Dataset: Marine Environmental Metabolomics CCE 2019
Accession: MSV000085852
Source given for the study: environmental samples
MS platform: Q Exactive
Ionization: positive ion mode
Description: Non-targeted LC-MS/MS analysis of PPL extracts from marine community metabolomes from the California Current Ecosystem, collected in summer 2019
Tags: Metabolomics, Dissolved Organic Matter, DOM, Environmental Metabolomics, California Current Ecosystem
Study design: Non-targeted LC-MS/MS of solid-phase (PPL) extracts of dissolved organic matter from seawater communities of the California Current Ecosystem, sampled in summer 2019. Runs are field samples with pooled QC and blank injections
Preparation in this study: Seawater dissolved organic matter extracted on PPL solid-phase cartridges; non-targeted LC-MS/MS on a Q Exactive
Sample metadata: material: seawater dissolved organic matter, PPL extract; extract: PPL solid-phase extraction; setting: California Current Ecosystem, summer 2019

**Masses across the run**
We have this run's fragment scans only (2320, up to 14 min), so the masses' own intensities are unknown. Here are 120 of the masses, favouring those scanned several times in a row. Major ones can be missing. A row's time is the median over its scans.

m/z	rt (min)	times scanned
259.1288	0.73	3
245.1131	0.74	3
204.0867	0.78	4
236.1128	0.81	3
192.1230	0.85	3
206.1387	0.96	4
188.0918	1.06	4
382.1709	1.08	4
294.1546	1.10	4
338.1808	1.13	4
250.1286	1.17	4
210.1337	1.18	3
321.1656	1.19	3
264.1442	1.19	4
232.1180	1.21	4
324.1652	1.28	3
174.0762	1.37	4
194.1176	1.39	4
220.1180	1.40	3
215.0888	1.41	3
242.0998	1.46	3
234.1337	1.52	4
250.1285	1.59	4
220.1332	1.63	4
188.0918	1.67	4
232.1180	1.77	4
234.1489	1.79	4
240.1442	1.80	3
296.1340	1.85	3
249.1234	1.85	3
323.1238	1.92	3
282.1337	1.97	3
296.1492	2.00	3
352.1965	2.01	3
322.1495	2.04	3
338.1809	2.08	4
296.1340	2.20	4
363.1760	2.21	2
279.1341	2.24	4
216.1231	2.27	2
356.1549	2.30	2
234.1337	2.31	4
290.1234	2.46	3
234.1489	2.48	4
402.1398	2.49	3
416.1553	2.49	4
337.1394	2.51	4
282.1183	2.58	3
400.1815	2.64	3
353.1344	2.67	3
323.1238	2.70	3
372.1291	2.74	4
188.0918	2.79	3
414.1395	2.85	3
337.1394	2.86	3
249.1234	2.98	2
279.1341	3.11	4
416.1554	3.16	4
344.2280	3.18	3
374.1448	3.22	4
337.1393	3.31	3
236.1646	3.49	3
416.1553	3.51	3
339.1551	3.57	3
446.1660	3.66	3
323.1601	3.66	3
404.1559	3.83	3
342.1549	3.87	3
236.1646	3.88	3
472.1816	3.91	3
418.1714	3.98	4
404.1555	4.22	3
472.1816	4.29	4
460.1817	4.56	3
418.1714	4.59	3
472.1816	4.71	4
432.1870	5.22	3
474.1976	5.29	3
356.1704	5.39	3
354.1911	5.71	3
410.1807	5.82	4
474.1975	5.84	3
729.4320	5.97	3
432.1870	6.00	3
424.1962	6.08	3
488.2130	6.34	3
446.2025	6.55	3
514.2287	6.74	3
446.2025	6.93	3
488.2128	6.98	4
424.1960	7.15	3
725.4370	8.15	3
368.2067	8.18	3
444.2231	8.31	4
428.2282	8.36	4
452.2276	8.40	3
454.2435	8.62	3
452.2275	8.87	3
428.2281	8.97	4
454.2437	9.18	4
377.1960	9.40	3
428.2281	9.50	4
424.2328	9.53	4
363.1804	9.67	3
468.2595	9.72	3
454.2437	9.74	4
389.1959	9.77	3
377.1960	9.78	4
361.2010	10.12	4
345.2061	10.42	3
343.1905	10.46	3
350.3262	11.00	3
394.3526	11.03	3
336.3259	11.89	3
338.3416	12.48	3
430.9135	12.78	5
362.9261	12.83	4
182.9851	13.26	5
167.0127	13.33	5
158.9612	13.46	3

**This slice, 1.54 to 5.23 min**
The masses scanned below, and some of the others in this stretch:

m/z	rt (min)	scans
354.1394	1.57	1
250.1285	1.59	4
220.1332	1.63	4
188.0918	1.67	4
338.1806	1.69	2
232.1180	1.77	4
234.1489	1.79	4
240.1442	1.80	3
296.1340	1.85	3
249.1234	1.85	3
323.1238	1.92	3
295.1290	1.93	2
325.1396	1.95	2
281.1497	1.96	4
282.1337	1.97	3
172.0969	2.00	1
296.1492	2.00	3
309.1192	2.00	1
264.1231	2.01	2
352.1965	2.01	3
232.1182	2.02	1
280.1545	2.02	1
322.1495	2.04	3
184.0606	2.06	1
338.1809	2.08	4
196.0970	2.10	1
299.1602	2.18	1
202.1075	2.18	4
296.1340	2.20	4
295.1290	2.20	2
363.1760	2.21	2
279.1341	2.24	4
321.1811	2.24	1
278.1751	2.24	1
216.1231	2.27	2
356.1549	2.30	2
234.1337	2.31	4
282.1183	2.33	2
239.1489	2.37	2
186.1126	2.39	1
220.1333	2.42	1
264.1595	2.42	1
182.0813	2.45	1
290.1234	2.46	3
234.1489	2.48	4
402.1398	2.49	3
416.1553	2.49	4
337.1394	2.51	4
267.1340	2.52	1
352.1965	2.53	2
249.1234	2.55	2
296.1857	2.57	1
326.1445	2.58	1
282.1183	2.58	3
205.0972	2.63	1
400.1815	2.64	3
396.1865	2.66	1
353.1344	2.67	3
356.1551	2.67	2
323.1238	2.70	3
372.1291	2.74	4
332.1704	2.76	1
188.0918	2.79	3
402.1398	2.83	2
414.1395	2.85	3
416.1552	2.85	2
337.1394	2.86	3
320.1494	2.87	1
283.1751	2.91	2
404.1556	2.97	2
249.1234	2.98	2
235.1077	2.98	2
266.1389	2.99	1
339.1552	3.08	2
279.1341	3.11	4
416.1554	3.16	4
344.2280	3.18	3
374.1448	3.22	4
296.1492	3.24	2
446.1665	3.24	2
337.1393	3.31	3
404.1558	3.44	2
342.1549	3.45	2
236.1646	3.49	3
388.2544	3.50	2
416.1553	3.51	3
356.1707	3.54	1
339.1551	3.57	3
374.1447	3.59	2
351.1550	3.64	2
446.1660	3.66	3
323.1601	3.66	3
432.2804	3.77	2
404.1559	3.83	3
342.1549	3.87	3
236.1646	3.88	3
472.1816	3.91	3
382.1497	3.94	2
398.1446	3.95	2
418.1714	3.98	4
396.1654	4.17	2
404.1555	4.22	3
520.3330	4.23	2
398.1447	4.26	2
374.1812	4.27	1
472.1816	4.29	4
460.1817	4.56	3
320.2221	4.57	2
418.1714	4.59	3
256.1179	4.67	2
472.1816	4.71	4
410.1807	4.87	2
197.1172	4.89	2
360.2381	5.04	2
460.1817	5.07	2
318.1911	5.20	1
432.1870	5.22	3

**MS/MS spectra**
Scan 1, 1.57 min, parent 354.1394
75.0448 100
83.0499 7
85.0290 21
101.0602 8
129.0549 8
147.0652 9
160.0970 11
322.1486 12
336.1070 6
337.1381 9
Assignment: [M+NH4]+ of C13H20O10; a weak lead is COC1OC(C)C(O)C(O)C1OC1OC(C(=O)O)=CC(O)C1O or something close to it.
Fragment ions: 160.0970 C7H14NO3+; 147.0652 C6H11O4+; 129.0549 C6H9O3+; 101.0602 C5H9O2+; 85.0290 C4H5O2+; 83.0499 C5H7O+; 75.0448 C3H7O2+

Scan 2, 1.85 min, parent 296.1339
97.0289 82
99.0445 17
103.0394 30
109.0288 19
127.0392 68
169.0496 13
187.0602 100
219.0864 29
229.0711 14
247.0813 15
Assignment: Ion C11H22NO8+, likely [M+NH4]+ of C11H18O8; structure open.
Fragment ions: 247.0813 C10H15O7+; 229.0711 C10H13O6+; 219.0864 C9H15O6+ (C2H7NO2 lost); 187.0602 C8H11O5+; 169.0496 C8H9O4+; 127.0392 C6H7O3+; 109.0288 C6H5O2+; 103.0394 C4H7O3+; 99.0445 C5H7O2+; 97.0289 C5H5O2+

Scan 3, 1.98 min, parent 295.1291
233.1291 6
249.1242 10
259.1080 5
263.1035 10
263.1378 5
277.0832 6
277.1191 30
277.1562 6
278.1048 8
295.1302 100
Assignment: Ion formula C14H19N2O5+; adduct and structure open.
Fragment ions: 295.1302 precursor; 277.1191 C14H17N2O4+ (H2O lost); 263.1035 C13H15N2O4+ (CH4O lost); 259.1080 C14H15N2O3+ (2 H2O lost); 249.1242 C13H17N2O3+ (CH2O2 lost); 233.1291 C13H17N2O2+ (CH2O3 lost)

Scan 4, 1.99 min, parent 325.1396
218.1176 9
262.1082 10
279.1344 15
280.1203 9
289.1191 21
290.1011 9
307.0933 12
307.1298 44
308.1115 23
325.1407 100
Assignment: Ion formula C15H21N2O6+; adduct and structure open.
Fragment ions: 325.1407 precursor; 307.1298 C15H19N2O5+ (H2O lost); 289.1191 C15H17N2O4+ (2 H2O lost); 279.1344 C14H19N2O4+ (CH2O2 lost); 262.1082 C14H16NO4+ (CH5NO2 lost); 218.1176 C13H16NO2+

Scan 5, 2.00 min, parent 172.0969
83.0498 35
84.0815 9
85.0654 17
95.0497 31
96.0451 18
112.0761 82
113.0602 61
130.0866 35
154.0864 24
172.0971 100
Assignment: Ion formula C8H14NO3+; adduct and structure open.
Fragment ions: 172.0971 precursor; 154.0864 C8H12NO2+ (H2O lost); 130.0866 C6H12NO2+ (C2H2O lost); 113.0602 C6H9O2+ (C2H5NO lost); 112.0761 C6H10NO+ (C2H4O2 lost); 96.0451 C5H6NO+ (C3H8O2 lost); 95.0497 C6H7O+ (C2H7NO2 lost); 85.0654 C5H9O+ (C3H5NO2 lost); 84.0815 C5H10N+ (C3H4O3 lost); 83.0498 C5H7O+ (C3H7NO2 lost)

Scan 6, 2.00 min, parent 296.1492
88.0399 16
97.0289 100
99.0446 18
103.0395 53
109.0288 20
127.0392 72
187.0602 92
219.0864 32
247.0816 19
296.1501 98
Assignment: Ion C15H22NO5+, likely [M+H]+ of C15H21NO5; structure open.
Fragment ions: 296.1501 precursor; 187.0602 C8H11O5+; 127.0392 C6H7O3+; 109.0288 C6H5O2+; 103.0395 C4H7O3+; 99.0446 C5H7O2+; 97.0289 C5H5O2+; 88.0399 C3H6NO2+

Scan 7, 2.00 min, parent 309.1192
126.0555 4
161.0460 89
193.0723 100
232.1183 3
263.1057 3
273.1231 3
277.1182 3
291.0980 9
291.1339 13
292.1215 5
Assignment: Ion C13H17N4O5+, likely [M+H]+ of C13H16N4O5; structure open.
Possible structures for C13H16N4O5 [M+H]+ (probability): COC(=O)c1cn(C2CC(O)C(CO)O2)c2ncnc(N)c12 (in silico) 0.15; none of these 0.85
Fragment ions: 193.0723 C8H9N4O2+; 126.0555 C6H8NO2+

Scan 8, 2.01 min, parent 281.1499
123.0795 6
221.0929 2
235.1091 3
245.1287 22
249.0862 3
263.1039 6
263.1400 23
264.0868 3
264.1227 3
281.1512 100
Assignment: Ion formula C14H21N2O4+; adduct and structure open.
Fragment ions: 281.1512 precursor; 263.1400 C14H19N2O3+ (H2O lost); 245.1287 C14H17N2O2+ (2 H2O lost); 235.1091 C12H15N2O3+ (C2H6O lost); 221.0929 C11H13N2O3+ (C3H8O lost)

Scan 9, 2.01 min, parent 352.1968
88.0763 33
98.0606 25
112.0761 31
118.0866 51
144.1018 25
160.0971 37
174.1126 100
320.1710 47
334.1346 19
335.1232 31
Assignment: Ion C15H30NO8+, likely [M+H]+ of C15H29NO8; structure open. Likely class: Organooxygen compounds.
Fragment ions: 320.1710 C14H26NO7+ (CH4O lost); 174.1126 C8H16NO3+; 160.0971 C7H14NO3+; 144.1018 C7H14NO2+; 118.0866 C5H12NO2+; 112.0761 C6H10NO+; 98.0606 C5H8NO+; 88.0763 C4H10NO+

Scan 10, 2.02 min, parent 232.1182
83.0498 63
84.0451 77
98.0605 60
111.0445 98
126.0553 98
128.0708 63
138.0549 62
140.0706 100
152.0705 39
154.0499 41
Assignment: Ion formula C10H18NO5+; adduct and structure open.
Fragment ions: 154.0499 C7H8NO3+; 152.0705 C8H10NO2+; 140.0706 C7H10NO2+ (C3H8O3 lost); 138.0549 C7H8NO2+; 128.0708 C6H10NO2+; 126.0553 C6H8NO2+; 111.0445 C6H7O2+; 98.0605 C5H8NO+; 84.0451 C4H6NO+; 83.0498 C5H7O+

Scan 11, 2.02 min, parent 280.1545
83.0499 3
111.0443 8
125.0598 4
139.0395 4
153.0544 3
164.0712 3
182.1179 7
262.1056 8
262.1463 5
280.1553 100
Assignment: Ion formula C15H22NO4+; adduct and structure open.
Fragment ions: 280.1553 precursor; 182.1179 C10H16NO2+ (C5H6O2 lost); 164.0712 C9H10NO2+; 153.0544 C8H9O3+; 139.0395 C7H7O3+; 125.0598 C7H9O2+; 111.0443 C6H7O2+; 83.0499 C5H7O+

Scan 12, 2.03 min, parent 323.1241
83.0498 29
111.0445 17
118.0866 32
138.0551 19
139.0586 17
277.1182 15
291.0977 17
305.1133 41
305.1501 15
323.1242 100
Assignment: Ion formula C15H19N2O6+; adduct and structure open.
Fragment ions: 323.1242 precursor; 305.1133 C15H17N2O5+ (H2O lost); 291.0977 C14H15N2O5+ (CH4O lost); 277.1182 C14H17N2O4+ (CH2O2 lost); 138.0551 C7H8NO2+; 118.0866 C5H12NO2+; 111.0445 C6H7O2+; 83.0498 C5H7O+

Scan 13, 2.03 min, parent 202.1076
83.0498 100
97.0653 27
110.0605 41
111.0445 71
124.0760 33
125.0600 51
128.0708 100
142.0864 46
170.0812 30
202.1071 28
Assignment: Ion formula C9H16NO4+; adduct and structure open.
Fragment ions: 202.1071 precursor; 170.0812 C8H12NO3+ (CH4O lost); 142.0864 C7H12NO2+ (C2H4O2 lost); 128.0708 C6H10NO2+ (C3H6O2 lost); 125.0600 C7H9O2+ (C2H7NO2 lost); 124.0760 C7H10NO+ (C2H6O3 lost); 111.0445 C6H7O2+ (C3H9NO2 lost); 110.0605 C6H8NO+ (C3H8O3 lost); 97.0653 C6H9O+; 83.0498 C5H7O+

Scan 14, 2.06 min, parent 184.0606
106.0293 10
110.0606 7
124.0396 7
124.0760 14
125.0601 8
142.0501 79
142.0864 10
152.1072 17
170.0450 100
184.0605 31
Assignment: Ion C8H10NO4+, likely [M+H]+ of C8H9NO4; structure open. Likely class: Pyridines and derivatives.
Possible structures for C8H9NO4 [M+H]+ (probability): methyl 5-(dihydroxymethyl)pyridine-2-carboxylate, COC(=O)c1ccc(C(O)O)cn1 0.16; none of these 0.84
Fragment ions: 184.0605 precursor; 170.0450 C7H8NO4+ (CH2 lost); 142.0501 C6H8NO3+ (C2H2O lost); 125.0601 C7H9O2+ (CHNO2 lost); 124.0396 C6H6NO2+ (C2H4O2 lost); 110.0606 C6H8NO+ (C2H2O3 lost); 106.0293 C6H4NO+ (C2H6O3 lost)

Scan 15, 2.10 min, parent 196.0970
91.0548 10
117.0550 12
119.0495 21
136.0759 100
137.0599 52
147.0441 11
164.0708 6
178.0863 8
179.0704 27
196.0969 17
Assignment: [M+H]+, C10H13NO3, COC(=O)C(N)Cc1ccc(O)cc1, Tyrosine methyl ester [level 2].
Fragment ions: 196.0969 precursor; 179.0704 C10H11O3+ (NH3 lost); 147.0441 C9H7O2+; 137.0599 C8H9O2+ (C2H5NO lost); 136.0759 C8H10NO+ tyrosine immonium; 119.0495 C8H7O+ (C2H7NO2 lost); 91.0548 C7H7+ benzyl/tropylium

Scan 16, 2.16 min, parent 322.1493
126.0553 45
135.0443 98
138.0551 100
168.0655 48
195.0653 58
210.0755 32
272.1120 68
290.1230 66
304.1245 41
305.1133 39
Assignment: Ion C13H24NO8+, likely [M+H]+ of C13H23NO8; structure open. Likely class: Organooxygen compounds.
Fragment ions: 195.0653 C10H11O4+; 168.0655 C8H10NO3+; 138.0551 C7H8NO2+; 135.0443 C8H7O2+; 126.0553 C6H8NO2+

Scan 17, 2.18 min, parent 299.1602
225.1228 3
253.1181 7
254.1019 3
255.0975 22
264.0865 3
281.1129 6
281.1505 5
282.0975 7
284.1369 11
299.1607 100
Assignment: Ion formula C14H23N2O5+; adduct and structure open.
Fragment ions: 299.1607 precursor; 284.1369 C13H20N2O5+•; 281.1505 C14H21N2O4+ (H2O lost); 255.0975 C11H15N2O5+ (C3H8 lost); 253.1181 C12H17N2O4+ (C2H6O lost)

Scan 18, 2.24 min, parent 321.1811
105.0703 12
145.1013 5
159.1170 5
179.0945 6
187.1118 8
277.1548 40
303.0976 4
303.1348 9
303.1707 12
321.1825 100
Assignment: Best ion formula, uncertain: C17H25N2O4+.
Fragment ions: 321.1825 precursor; 303.1707 C17H23N2O3+ (H2O lost); 277.1548 C15H21N2O3+ (C2H4O lost); 187.1118 C13H15O+; 179.0945 C10H13NO2+•; 159.1170 C12H15+; 145.1013 C11H13+; 105.0703 C8H9+

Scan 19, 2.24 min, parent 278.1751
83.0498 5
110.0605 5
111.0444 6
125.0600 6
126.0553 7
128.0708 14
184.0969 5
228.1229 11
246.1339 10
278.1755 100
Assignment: Ion formula C16H24NO3+; adduct and structure open.
Fragment ions: 278.1755 precursor; 184.0969 C9H14NO3+ (C7H10 lost); 128.0708 C6H10NO2+; 126.0553 C6H8NO2+; 125.0600 C7H9O2+; 111.0444 C6H7O2+; 110.0605 C6H8NO+; 83.0498 C5H7O+

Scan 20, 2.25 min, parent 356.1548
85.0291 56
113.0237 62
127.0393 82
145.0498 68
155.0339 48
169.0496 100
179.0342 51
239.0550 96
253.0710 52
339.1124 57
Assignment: Ion C13H26NO10+, likely [M+NH4]+ of C13H22O10; structure open.
Fragment ions: 253.0710 C12H13O6+; 239.0550 C11H11O6+; 179.0342 C9H7O4+; 169.0496 C8H9O4+; 155.0339 C7H7O4+; 145.0498 C6H9O4+; 127.0393 C6H7O3+; 113.0237 C5H5O3+; 85.0291 C4H5O2+

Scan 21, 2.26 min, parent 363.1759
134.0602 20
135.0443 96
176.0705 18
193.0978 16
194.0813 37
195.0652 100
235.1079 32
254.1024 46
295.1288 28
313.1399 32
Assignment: Ion C15H27N2O8+, likely [M+H]+ of C15H26N2O8; structure open.
Possible structures for C15H26N2O8 [M+H]+ (probability): COC(=O)C1(OC)CC(O)C(NC(C)=O)C(C(NC(C)=O)C(C)O)O1 (in silico) 0.14; none of these 0.86
Fragment ions: 313.1399 C14H21N2O6+; 295.1288 C14H19N2O5+; 254.1024 C12H16NO5+; 235.1079 C12H15N2O3+; 195.0652 C10H11O4+; 194.0813 C10H12NO3+; 193.0978 C10H13N2O2+; 176.0705 C10H10NO2+; 135.0443 C8H7O2+; 134.0602 C8H8NO+

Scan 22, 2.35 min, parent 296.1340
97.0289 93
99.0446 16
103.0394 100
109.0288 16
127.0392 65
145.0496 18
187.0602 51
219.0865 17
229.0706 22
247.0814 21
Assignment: Ion C11H22NO8+, likely [M+NH4]+ of C11H18O8; structure open.
Fragment ions: 247.0814 C10H15O7+; 229.0706 C10H13O6+; 219.0865 C9H15O6+ (C2H7NO2 lost); 187.0602 C8H11O5+; 145.0496 C6H9O4+; 127.0392 C6H7O3+; 109.0288 C6H5O2+; 103.0394 C4H7O3+; 99.0446 C5H7O2+; 97.0289 C5H5O2+

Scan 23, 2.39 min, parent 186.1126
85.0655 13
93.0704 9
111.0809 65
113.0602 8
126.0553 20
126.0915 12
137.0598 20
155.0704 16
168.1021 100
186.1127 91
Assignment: Ion formula C9H16NO3+; adduct and structure open.
Fragment ions: 186.1127 precursor; 168.1021 C9H14NO2+ (H2O lost); 155.0704 C8H11O3+ (CH5N lost); 137.0598 C8H9O2+; 126.0915 C7H12NO+ (C2H4O2 lost); 126.0553 C6H8NO2+ (C3H8O lost); 113.0602 C6H9O2+ (C3H7NO lost); 111.0809 C7H11O+ (C2H5NO2 lost); 93.0704 C7H9+ (C2H7NO3 lost); 85.0655 C5H9O+

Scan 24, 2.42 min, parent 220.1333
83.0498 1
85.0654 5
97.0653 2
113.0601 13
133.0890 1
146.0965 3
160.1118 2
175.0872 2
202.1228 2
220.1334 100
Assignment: Ion C13H18NO2+, likely [M+H]+ of C13H17NO2; structure open.
Fragment ions: 220.1334 precursor; 202.1228 C13H16NO+ (H2O lost); 160.1118 C11H14N+ (C2H4O2 lost); 146.0965 C10H12N+ (C3H6O2 lost); 133.0890 C9H11N+•; 113.0601 C6H9O2+; 97.0653 C6H9O+; 85.0654 C5H9O+; 83.0498 C5H7O+

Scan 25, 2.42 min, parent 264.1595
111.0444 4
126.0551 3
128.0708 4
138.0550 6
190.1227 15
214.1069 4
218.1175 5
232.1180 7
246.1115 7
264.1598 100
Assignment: Ion C15H22NO3+, likely [M+H]+ of C15H21NO3; structure open.
Fragment ions: 264.1598 precursor; 218.1175 C13H16NO2+ (C2H6O lost); 190.1227 C12H16NO+ (C3H6O2 lost); 138.0550 C7H8NO2+; 128.0708 C6H10NO2+; 126.0551 C6H8NO2+; 111.0444 C6H7O2+

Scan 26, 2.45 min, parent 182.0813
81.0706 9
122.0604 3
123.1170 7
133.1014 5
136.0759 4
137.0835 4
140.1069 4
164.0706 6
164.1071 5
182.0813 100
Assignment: Ion C9H12NO3+, likely [M+H]+ of C9H11NO3; structure open.
Fragment ions: 182.0813 precursor; 164.0706 C9H10NO2+ (H2O lost); 137.0835 C8H11NO+•; 136.0759 C8H10NO+ (CH2O2 lost); 122.0604 C7H8NO+ (C2H4O2 lost); 81.0706 C6H9+

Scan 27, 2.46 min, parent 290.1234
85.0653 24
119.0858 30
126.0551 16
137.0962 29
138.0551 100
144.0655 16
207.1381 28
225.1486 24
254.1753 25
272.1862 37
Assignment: Ion C12H20NO7+, likely [M+H]+ of C12H19NO7; structure open.
Fragment ions: 144.0655 C6H10NO3+; 138.0551 C7H8NO2+; 137.0962 C9H13O+; 126.0551 C6H8NO2+; 119.0858 C9H11+; 85.0653 C5H9O+

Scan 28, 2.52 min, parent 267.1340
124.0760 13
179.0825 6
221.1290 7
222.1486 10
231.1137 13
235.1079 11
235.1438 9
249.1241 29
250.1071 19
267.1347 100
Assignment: Ion C13H19N2O4+, likely [M+H]+ of C13H18N2O4; structure open.
Fragment ions: 267.1347 precursor; 249.1241 C13H17N2O3+ (H2O lost); 235.1079 C12H15N2O3+ (CH4O lost); 231.1137 C13H15N2O2+ (2 H2O lost); 221.1290 C12H17N2O2+ (CH2O2 lost); 179.0825 C9H11N2O2+ (C4H8O2 lost); 124.0760 C7H10NO+

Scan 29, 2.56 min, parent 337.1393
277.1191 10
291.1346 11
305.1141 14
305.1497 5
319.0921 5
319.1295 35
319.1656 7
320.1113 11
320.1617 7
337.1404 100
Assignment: Ion C16H21N2O6+, likely [M+H]+ of C16H20N2O6; structure open.
Fragment ions: 337.1404 precursor; 319.1295 C16H19N2O5+ (H2O lost); 305.1141 C15H17N2O5+ (CH4O lost); 291.1346 C15H19N2O4+ (CH2O2 lost); 277.1191 C14H17N2O4+ (C2H4O2 lost)

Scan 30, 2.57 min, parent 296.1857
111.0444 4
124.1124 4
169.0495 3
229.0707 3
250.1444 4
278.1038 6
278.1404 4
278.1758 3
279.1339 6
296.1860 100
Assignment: Best ion formula, uncertain: C16H26NO4+.
Fragment ions: 296.1860 precursor; 278.1758 C16H24NO3+ (H2O lost); 250.1444 C14H20NO3+ (C2H6O lost); 169.0495 C8H9O4+; 124.1124 C8H14N+; 111.0444 C6H7O2+

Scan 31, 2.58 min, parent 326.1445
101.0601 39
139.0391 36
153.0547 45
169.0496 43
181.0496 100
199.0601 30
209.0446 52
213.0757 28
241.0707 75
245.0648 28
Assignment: Ion formula C12H24NO9+; adduct and structure open.
Fragment ions: 241.0707 C11H13O6+; 213.0757 C10H13O5+; 209.0446 C10H9O5+; 199.0601 C9H11O5+; 181.0496 C9H9O4+; 169.0496 C8H9O4+; 153.0547 C8H9O3+; 139.0391 C7H7O3+; 101.0601 C5H9O2+

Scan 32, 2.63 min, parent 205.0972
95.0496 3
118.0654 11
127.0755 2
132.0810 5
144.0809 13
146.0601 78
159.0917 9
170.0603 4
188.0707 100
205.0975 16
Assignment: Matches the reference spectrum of Tryptophan. Formula C11H12N2O2, ion [M+H]+, structure NC(Cc1c[nH]c2ccccc12)C(=O)O. Ambiguous: O=C(O)CNCc1c[nH]c2ccccc12 fits too.
Fragment ions: 205.0975 precursor; 188.0707 C11H10NO2+ (NH3 lost); 170.0603 C11H8NO+ (H2O + NH3 lost); 159.0917 C10H11N2+ (CH2O2 lost); 146.0601 C9H8NO+ (C2H5NO lost); 144.0809 C10H10N+ (CH3NO2 lost); 132.0810 C9H10N+ (C2H3NO2 lost); 118.0654 C8H8N+ (C3H5NO2 lost)

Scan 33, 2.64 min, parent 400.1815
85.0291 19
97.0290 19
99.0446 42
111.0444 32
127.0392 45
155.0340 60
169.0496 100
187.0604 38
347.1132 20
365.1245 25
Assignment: Ion C15H30NO11+, likely [M+NH4]+ of C15H26O11; structure open.
Fragment ions: 187.0604 C8H11O5+; 169.0496 C8H9O4+; 155.0340 C7H7O4+; 127.0392 C6H7O3+; 111.0444 C6H7O2+; 99.0446 C5H7O2+; 97.0290 C5H5O2+; 85.0291 C4H5O2+

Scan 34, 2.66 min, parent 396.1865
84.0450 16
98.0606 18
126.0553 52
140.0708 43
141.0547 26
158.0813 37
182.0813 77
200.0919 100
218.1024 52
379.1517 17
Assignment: Ion C16H30NO10+, likely [M+H]+ of C16H29NO10; structure open. Likely class: Organooxygen compounds.
Fragment ions: 218.1024 C9H16NO5+; 200.0919 C9H14NO4+; 182.0813 C9H12NO3+; 158.0813 C7H12NO3+; 141.0547 C7H9O3+; 140.0708 C7H10NO2+; 126.0553 C6H8NO2+; 98.0606 C5H8NO+; 84.0450 C4H6NO+

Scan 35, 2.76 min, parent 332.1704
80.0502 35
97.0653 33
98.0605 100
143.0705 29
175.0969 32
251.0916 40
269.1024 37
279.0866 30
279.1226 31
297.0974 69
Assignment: Ion formula C15H26NO7+; adduct and structure open.
Fragment ions: 279.1226 C15H19O5+ (2 H2O + NH3 lost); 269.1024 C13H17O6+; 251.0916 C13H15O5+; 175.0969 C8H15O4+; 143.0705 C7H11O3+; 98.0605 C5H8NO+; 97.0653 C6H9O+; 80.0502 C5H6N+

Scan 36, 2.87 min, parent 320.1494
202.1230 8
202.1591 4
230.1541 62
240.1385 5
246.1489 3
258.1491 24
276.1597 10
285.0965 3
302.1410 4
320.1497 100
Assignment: Ion C17H22NO5+, likely [M+H]+ of C17H21NO5; structure open.
Fragment ions: 320.1497 precursor; 276.1597 C16H22NO3+ (CO2 lost); 258.1491 C16H20NO2+ (CH2O3 lost); 246.1489 C15H20NO2+ (C2H2O3 lost); 240.1385 C16H18NO+ (CH4O4 lost); 230.1541 C15H20NO+ (C2H2O4 lost); 202.1591 C14H20N+; 202.1230 C13H16NO+

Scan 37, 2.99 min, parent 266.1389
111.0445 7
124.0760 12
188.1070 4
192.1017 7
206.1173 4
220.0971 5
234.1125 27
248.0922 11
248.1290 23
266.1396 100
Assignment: Ion formula C14H20NO4+; adduct and structure open.
Fragment ions: 266.1396 precursor; 248.1290 C14H18NO3+ (H2O lost); 234.1125 C13H16NO3+ (CH4O lost); 220.0971 C12H14NO3+ (C2H6O lost); 206.1173 C12H16NO2+ (C2H4O2 lost); 192.1017 C11H14NO2+ (C3H6O2 lost); 188.1070 C12H14NO+ (C2H6O3 lost); 124.0760 C7H10NO+; 111.0445 C6H7O2+

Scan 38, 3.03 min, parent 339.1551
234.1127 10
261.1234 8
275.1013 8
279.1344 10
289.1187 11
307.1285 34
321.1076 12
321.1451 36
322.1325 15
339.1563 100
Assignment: Ion formula C16H23N2O6+; adduct and structure open.
Fragment ions: 339.1563 precursor; 321.1451 C16H21N2O5+ (H2O lost); 289.1187 C15H17N2O4+; 279.1344 C14H19N2O4+ (C2H4O2 lost); 261.1234 C14H17N2O3+ (C2H6O3 lost); 234.1127 C13H16NO3+

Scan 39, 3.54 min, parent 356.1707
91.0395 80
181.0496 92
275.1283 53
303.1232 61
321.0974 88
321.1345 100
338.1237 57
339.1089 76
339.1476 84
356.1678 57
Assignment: Mass differences fit H2O + NH3 to 321.1345. Low-mass fragments fit 91.0395 C3H7O3+.

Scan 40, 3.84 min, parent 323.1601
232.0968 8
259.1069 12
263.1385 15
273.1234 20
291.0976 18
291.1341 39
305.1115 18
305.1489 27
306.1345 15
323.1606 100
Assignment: Best ion formula, uncertain: C16H23N2O5+.
Fragment ions: 323.1606 precursor; 306.1345 C16H20NO5+ (NH3 lost); 291.1341 C15H19N2O4+ (CH4O lost); 273.1234 C15H17N2O3+; 232.0968 C13H14NO3+ (C3H9NO2 lost)

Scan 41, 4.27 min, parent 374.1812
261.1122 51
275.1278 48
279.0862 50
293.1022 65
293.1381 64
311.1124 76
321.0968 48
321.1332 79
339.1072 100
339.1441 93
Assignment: Ion C17H28NO8+, likely [M+NH4]+ of C17H24O8; structure open.
Fragment ions: 339.1441 C17H23O7+ (H2O + NH3 lost); 321.1332 C17H21O6+ (2 H2O + NH3 lost); 311.1124 C15H19O7+; 293.1022 C15H17O6+; 275.1278 C16H19O4+; 261.1122 C15H17O4+

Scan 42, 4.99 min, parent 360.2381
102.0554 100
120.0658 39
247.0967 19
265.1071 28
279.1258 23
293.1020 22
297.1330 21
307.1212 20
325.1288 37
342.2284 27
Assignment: Mass differences fit H2O to 342.2284. Low-mass fragments fit 120.0658 C4H10NO3+, 102.0554 C4H8NO2+.

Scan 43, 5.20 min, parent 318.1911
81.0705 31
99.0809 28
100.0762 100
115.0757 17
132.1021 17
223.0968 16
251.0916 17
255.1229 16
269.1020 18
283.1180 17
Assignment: Best ion formula, uncertain: C15H28NO6+.
Fragment ions: 255.1229 C13H19O5+; 223.0968 C12H15O4+; 132.1021 C6H14NO2+; 115.0757 C6H11O2+; 100.0762 C5H10NO+; 99.0809 C6H11O+; 81.0705 C6H9+

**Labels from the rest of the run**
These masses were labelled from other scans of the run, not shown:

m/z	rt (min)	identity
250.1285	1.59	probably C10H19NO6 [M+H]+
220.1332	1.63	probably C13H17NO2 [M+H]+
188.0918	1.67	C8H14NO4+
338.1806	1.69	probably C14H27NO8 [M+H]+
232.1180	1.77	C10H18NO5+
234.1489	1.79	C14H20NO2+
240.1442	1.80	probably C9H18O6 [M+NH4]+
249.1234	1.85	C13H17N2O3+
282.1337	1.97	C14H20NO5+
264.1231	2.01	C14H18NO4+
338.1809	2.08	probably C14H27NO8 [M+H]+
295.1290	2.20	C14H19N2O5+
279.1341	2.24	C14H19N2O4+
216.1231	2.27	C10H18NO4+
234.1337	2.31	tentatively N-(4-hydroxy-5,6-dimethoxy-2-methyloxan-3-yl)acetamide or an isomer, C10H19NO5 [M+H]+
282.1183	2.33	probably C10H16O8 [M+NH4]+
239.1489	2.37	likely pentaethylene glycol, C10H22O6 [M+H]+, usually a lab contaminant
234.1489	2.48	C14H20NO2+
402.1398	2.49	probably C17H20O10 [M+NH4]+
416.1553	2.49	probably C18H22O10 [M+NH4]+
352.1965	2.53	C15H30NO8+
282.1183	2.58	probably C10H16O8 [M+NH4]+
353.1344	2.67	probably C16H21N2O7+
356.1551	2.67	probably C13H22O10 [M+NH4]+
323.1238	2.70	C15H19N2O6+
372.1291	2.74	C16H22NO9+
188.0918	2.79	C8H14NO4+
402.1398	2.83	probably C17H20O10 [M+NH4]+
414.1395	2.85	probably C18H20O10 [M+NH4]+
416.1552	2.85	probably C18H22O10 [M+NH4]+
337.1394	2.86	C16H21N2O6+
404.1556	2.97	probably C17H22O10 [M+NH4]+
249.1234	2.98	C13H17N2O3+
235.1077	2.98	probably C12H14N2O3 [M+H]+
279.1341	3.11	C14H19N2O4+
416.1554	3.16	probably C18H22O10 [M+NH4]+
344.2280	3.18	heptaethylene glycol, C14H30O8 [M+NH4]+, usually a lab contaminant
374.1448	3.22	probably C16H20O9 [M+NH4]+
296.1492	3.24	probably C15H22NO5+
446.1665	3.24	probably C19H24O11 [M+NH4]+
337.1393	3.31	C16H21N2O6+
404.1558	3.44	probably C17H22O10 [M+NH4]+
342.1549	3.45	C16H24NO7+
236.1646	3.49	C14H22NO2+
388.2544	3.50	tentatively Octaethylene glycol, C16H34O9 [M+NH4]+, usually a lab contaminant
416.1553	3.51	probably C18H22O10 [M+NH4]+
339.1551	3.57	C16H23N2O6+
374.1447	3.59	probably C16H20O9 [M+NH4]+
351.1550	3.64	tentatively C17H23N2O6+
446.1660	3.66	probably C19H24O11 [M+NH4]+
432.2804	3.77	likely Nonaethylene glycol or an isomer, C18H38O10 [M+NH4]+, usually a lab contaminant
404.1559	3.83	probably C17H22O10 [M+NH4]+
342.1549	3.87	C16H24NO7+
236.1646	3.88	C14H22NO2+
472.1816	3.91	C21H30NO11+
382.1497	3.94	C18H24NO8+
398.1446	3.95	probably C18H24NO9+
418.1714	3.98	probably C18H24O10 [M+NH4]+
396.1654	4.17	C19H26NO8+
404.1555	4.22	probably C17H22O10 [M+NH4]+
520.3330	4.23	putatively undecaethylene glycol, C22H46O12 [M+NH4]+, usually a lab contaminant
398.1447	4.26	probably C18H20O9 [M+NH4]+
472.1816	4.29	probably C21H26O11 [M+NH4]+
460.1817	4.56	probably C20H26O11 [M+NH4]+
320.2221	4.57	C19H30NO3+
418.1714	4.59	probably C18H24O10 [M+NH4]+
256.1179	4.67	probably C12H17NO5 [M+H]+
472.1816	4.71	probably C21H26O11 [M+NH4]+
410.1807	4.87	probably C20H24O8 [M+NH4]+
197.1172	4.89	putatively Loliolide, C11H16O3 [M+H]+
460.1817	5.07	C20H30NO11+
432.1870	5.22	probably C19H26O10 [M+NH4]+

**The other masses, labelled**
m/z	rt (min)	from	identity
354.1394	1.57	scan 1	tentatively COC1OC(C)C(O)C(O)C1OC1OC(C(=O)O)=CC(O)C1O or an isomer, C13H20O10 [M+NH4]+
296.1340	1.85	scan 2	probably C11H18O8 [M+NH4]+
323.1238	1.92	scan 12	C15H19N2O6+
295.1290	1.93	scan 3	C14H19N2O5+
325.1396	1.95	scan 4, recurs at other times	C15H21N2O6+ (perhaps background, or a peak's tail)
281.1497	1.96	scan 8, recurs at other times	C14H21N2O4+ (perhaps background, or a peak's tail)
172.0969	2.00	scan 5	C8H14NO3+
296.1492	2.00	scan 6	probably C15H21NO5 [M+H]+
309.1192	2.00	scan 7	probably C13H16N4O5 [M+H]+
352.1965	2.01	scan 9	probably C15H29NO8 [M+H]+
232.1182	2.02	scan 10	C10H18NO5+
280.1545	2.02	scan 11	C15H22NO4+
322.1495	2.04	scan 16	probably C13H23NO8 [M+H]+
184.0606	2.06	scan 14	probably C8H9NO4 [M+H]+
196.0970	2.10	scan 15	putatively Tyrosine methyl ester, C10H13NO3 [M+H]+
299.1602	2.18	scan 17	C14H23N2O5+
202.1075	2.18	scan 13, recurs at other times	C9H16NO4+ (perhaps background, or a peak's tail)
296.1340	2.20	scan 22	probably C11H18O8 [M+NH4]+
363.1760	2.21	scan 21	probably C15H26N2O8 [M+H]+
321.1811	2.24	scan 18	tentatively C17H25N2O4+
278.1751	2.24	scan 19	C16H24NO3+
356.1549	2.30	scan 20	probably C13H22O10 [M+NH4]+
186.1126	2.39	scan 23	C9H16NO3+
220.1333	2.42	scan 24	probably C13H17NO2 [M+H]+
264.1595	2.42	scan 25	probably C15H21NO3 [M+H]+
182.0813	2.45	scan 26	probably C9H11NO3 [M+H]+
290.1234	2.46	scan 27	probably C12H19NO7 [M+H]+
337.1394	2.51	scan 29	probably C16H20N2O6 [M+H]+
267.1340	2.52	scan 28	probably C13H18N2O4 [M+H]+
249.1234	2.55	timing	probably [M+H-H2O]+ of the molecule that gives 267.1340 (C13H18N2O4)
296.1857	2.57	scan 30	tentatively C16H26NO4+
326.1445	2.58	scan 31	C12H24NO9+
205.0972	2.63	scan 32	putatively Tryptophan or an isomer, C11H12N2O2 [M+H]+
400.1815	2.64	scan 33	probably C15H26O11 [M+NH4]+
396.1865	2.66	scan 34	probably C16H29NO10 [M+H]+
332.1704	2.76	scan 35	C15H26NO7+
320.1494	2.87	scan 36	probably C17H21NO5 [M+H]+
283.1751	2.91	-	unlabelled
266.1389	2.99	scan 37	C14H20NO4+
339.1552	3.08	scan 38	C16H23N2O6+
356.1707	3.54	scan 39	unlabelled
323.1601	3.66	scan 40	tentatively C16H23N2O5+
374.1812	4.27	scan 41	probably C17H24O8 [M+NH4]+
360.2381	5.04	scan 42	unlabelled
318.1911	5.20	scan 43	tentatively C15H28NO6+

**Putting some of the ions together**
- At 2.52 min, 2 masses probably come from one molecule, C13H18N2O4: 267.1340 [M+H]+ and 249.1234 [M+H-H2O]+.